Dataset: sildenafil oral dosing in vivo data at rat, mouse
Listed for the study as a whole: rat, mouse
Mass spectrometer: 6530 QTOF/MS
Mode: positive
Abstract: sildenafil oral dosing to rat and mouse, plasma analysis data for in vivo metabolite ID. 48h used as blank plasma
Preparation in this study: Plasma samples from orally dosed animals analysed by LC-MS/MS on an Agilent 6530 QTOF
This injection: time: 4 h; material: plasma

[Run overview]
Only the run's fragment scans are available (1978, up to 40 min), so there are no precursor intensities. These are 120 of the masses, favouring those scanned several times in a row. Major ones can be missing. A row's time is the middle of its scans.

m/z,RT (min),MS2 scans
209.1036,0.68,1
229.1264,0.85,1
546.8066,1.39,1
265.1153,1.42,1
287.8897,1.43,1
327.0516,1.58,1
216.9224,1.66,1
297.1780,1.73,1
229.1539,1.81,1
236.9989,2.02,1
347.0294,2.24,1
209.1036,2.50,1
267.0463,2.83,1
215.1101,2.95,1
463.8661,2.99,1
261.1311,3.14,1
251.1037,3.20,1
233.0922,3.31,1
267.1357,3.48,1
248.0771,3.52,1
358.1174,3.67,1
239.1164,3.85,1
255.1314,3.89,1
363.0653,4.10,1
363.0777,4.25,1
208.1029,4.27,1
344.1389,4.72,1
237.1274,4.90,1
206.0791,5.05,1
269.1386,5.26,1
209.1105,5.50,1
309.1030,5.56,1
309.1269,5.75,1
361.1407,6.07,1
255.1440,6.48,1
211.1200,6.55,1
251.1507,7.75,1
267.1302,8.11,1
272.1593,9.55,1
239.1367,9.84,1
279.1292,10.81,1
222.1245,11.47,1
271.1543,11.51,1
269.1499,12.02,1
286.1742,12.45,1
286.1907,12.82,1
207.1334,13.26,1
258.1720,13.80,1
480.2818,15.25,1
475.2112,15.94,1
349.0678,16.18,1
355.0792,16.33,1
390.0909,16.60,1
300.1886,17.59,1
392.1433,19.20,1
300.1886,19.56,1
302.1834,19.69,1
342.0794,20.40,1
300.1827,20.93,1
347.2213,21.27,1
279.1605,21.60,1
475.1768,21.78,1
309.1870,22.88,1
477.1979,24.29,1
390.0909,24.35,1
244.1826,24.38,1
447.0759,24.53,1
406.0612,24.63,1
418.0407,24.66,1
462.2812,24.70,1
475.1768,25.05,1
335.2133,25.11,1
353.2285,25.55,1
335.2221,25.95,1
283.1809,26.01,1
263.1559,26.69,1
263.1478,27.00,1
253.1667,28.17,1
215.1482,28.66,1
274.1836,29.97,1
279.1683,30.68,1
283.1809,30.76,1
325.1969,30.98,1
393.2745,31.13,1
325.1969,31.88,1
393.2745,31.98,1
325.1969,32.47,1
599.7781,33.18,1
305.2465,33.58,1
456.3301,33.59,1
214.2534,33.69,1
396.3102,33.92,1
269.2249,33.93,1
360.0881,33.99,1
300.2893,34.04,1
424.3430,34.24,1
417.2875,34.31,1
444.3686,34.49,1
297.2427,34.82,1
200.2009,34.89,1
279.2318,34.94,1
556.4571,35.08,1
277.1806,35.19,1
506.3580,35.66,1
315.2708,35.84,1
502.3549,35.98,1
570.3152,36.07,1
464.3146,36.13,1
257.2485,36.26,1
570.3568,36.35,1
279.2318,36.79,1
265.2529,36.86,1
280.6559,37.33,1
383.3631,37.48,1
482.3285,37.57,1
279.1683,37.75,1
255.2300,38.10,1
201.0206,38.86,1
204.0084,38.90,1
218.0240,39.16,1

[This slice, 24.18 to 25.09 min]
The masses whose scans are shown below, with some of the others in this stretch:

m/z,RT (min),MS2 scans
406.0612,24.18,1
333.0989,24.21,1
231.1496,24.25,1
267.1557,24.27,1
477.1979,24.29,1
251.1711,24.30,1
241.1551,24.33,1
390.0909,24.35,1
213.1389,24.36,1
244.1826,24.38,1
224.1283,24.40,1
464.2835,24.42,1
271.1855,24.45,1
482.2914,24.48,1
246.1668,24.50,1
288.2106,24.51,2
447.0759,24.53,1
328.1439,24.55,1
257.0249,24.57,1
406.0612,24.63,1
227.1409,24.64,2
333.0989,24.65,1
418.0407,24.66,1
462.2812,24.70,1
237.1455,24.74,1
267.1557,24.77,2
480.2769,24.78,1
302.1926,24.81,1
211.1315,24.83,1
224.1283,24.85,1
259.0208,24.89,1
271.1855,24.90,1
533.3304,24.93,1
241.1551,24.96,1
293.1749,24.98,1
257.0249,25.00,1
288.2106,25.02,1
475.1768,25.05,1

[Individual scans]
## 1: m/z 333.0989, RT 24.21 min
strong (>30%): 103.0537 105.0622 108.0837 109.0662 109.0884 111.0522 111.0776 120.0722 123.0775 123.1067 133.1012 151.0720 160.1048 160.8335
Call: Fragments with one fitting formula: 133.1012 C10H13+.

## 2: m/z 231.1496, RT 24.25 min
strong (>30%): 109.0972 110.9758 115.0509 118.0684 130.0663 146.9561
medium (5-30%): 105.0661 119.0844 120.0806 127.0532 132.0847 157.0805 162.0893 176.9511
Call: Fragments with one fitting formula: 120.0806 C8H10N+. Commonly read as 120.0806 (phenylalanine immonium), though other structures fit.

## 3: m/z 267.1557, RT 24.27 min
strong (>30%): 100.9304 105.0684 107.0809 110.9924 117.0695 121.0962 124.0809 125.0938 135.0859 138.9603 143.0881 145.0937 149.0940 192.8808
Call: No annotation.

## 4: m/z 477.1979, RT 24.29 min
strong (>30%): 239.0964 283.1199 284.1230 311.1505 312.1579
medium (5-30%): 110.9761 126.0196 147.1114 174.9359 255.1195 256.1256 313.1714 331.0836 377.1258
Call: Unknown.

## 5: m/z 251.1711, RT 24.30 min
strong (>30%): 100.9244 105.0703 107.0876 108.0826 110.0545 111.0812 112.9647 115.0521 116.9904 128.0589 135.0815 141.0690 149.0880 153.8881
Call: No confident match or formula.

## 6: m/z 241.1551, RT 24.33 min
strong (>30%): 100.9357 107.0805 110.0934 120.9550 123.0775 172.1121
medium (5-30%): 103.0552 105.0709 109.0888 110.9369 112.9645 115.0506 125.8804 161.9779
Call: Ion formula probably C12H21N2O3+. This scan alone may not settle the call. Some main peaks are unassigned, so the spectrum may be mixed.

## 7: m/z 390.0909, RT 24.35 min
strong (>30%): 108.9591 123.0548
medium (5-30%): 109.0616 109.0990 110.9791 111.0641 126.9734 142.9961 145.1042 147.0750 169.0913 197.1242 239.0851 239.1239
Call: Unassigned.

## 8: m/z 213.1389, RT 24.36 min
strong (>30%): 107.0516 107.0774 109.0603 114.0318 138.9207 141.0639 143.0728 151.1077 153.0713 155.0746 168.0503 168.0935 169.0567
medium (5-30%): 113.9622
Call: Unassigned.

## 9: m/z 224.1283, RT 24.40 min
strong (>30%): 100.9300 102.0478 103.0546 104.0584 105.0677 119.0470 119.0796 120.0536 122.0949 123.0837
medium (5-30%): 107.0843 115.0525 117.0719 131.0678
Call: Ion formula probably C12H18NO3+. Some main peaks are unassigned, so the spectrum may be mixed.

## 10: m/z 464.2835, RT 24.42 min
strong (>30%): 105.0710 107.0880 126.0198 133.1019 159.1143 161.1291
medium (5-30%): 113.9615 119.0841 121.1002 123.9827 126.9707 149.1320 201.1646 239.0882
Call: Ion formula C26H42NO4S+; adduct and structure open.

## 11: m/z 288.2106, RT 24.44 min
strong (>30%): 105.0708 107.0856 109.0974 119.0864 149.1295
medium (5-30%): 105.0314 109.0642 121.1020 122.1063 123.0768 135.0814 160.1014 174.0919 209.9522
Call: Not annotated.

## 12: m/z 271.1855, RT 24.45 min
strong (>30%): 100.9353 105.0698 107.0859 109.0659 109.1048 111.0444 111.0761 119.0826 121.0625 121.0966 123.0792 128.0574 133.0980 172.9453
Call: Fragments with one fitting formula: 107.0859 C8H11+.

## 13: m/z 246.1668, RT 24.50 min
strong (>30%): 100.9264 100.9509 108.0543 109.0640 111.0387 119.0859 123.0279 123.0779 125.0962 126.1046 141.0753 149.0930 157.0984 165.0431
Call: Not annotated.

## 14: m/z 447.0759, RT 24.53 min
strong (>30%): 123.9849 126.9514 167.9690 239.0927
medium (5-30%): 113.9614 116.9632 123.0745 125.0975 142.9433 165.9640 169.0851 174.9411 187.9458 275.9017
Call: Not annotated.

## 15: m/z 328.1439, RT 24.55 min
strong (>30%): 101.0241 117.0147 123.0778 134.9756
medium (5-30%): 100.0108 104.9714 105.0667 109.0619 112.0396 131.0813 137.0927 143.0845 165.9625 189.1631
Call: Fragments with one fitting formula: 131.0813 C5H11N2O2+, 112.0396 C5H6NO2+.

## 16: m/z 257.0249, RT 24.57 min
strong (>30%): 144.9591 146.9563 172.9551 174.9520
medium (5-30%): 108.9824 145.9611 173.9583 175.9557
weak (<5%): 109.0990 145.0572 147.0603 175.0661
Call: Likely inorganic or metal-containing ion. Confidence 0.80.

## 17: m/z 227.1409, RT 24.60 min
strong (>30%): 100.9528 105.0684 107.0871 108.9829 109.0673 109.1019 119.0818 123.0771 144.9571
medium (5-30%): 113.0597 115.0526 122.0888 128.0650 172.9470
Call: Fragments with one fitting formula: 119.0818 C4H11N2O2+, 113.0597 C6H9O2+.

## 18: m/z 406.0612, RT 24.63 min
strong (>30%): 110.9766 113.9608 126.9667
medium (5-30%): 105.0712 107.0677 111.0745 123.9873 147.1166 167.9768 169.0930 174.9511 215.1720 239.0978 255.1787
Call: Fragments with one fitting formula: 147.1166 C11H15+.

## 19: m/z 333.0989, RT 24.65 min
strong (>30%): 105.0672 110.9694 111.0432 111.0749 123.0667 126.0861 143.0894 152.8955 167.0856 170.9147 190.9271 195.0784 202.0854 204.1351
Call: No confident match or formula.

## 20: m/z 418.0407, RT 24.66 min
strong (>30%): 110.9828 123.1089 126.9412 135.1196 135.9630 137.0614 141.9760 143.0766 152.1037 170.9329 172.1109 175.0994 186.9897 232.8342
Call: No annotation.

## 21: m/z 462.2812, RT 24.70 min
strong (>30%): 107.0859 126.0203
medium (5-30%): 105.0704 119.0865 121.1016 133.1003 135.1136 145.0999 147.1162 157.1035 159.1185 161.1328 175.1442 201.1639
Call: Fragments with one fitting formula: 161.1328 C12H17+, 121.1016 C9H13+, 107.0859 C8H11+, 105.0704 C8H9+.

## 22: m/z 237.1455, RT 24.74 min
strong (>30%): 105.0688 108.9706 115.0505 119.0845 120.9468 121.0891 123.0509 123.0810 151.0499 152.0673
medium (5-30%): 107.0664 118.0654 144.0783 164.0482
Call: No annotation.

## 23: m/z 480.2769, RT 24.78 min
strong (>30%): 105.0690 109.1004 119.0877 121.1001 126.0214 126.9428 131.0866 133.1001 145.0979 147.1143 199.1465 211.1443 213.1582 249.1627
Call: Ion formula C26H42NO5S+; adduct and structure open. This scan alone may not settle the call.

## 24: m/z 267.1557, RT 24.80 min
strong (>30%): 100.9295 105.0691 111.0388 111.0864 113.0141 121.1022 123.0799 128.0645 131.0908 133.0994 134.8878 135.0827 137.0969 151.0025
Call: No annotation.

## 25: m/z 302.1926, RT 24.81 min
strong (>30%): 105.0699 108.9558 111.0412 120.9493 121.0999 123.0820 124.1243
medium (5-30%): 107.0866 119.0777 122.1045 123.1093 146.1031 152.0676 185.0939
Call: Fragments with one fitting formula: 105.0699 C8H9+.

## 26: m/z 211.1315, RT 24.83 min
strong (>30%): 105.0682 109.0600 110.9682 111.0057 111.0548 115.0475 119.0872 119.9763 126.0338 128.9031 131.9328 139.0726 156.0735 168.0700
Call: No annotation.

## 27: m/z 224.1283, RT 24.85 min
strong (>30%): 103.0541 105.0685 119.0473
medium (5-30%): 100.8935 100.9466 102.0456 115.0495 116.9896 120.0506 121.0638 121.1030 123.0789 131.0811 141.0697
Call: Ion formula probably C12H18NO3+.

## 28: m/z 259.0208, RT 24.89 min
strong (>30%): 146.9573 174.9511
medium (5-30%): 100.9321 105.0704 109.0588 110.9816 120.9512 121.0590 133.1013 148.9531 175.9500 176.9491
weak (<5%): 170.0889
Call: Likely inorganic or metal-containing ion. Confidence 0.80.

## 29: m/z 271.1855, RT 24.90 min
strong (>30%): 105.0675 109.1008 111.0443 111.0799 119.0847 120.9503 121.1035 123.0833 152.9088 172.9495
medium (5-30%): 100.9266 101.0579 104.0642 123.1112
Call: Unknown.

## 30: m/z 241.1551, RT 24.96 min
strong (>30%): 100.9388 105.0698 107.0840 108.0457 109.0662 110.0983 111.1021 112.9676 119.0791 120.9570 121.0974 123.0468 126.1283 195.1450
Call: Ion formula probably C12H21N2O3+. Some main peaks are unassigned, so the spectrum may be mixed.

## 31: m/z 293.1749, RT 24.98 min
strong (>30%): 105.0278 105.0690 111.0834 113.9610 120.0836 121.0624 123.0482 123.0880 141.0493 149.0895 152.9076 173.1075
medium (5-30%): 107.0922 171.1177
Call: Ion formula probably C17H25O4+. Some main peaks are unassigned, so the spectrum may be mixed.

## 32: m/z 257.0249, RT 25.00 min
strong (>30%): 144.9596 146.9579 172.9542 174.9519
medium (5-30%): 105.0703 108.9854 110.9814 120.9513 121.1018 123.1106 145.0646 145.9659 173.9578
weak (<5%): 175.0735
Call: Likely inorganic or metal-containing ion. Confidence 0.80.

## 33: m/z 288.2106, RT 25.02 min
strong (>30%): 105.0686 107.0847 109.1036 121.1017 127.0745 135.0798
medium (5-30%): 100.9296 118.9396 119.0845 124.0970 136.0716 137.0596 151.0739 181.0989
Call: No confident match or formula.

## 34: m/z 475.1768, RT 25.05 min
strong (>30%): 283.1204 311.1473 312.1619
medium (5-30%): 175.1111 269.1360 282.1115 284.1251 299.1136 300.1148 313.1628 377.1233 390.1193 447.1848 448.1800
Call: Likely formula C21H26N6O5S ([M+H]+, ion C21H27N6O5S+). Confidence 0.74. Class: Benzene and substituted derivatives.
Chance of each structure for C21H26N6O5S [M+H]+:
CCCc1nc(C)c2c(=O)[nH]c(-c3cc(S(=O)(=O)N4CCNC(=O)C4)ccc3OCC)nn12 0.39
not listed 0.61
Peaks:
m/z 175.1111 C12H15O+
m/z 282.1115 C9H20N3O5S+

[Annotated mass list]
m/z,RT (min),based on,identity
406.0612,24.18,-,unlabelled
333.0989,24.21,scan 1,unlabelled
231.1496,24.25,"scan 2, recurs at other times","unlabelled (perhaps background, or a peak's tail)"
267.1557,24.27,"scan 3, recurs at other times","unlabelled (perhaps background, or a peak's tail)"
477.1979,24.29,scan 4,unlabelled
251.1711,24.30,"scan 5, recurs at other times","unlabelled (perhaps background, or a peak's tail)"
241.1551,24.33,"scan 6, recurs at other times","tentatively C12H21N2O3+ (the spectrum may be mixed) (perhaps background, or a peak's tail)"
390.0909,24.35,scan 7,unlabelled
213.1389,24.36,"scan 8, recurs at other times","unlabelled (perhaps background, or a peak's tail)"
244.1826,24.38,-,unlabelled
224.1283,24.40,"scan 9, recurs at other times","tentatively C12H18NO3+ (the spectrum may be mixed) (perhaps background, or a peak's tail)"
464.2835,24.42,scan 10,probably C26H42NO4S+
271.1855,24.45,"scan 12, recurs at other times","unlabelled (perhaps background, or a peak's tail)"
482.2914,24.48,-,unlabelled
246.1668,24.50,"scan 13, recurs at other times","unlabelled (perhaps background, or a peak's tail)"
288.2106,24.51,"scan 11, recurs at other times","unlabelled (perhaps background, or a peak's tail)"
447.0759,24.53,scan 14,unlabelled
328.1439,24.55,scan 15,unlabelled
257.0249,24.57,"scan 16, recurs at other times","probably an inorganic or metal-containing ion (perhaps background, or a peak's tail)"
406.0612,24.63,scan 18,unlabelled
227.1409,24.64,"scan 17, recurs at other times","unlabelled (perhaps background, or a peak's tail)"
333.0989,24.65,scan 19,unlabelled
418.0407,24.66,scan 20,unlabelled
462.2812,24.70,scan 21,unlabelled
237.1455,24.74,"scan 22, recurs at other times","unlabelled (perhaps background, or a peak's tail)"
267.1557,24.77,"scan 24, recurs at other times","unlabelled (perhaps background, or a peak's tail)"
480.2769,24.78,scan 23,probably C26H42NO5S+
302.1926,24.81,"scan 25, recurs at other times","unlabelled (perhaps background, or a peak's tail)"
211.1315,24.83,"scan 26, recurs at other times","unlabelled (perhaps background, or a peak's tail)"
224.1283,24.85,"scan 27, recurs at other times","tentatively C12H18NO3+ (perhaps background, or a peak's tail)"
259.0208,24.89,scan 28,probably an inorganic or metal-containing ion
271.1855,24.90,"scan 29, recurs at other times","unlabelled (perhaps background, or a peak's tail)"
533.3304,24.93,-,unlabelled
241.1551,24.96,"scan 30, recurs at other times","tentatively C12H21N2O3+ (the spectrum may be mixed) (perhaps background, or a peak's tail)"
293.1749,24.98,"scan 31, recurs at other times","tentatively C17H25O4+ (the spectrum may be mixed) (perhaps background, or a peak's tail)"
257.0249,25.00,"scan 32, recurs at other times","probably an inorganic or metal-containing ion (perhaps background, or a peak's tail)"
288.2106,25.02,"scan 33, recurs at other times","unlabelled (perhaps background, or a peak's tail)"
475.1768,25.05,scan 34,probably C21H26N6O5S [M+H]+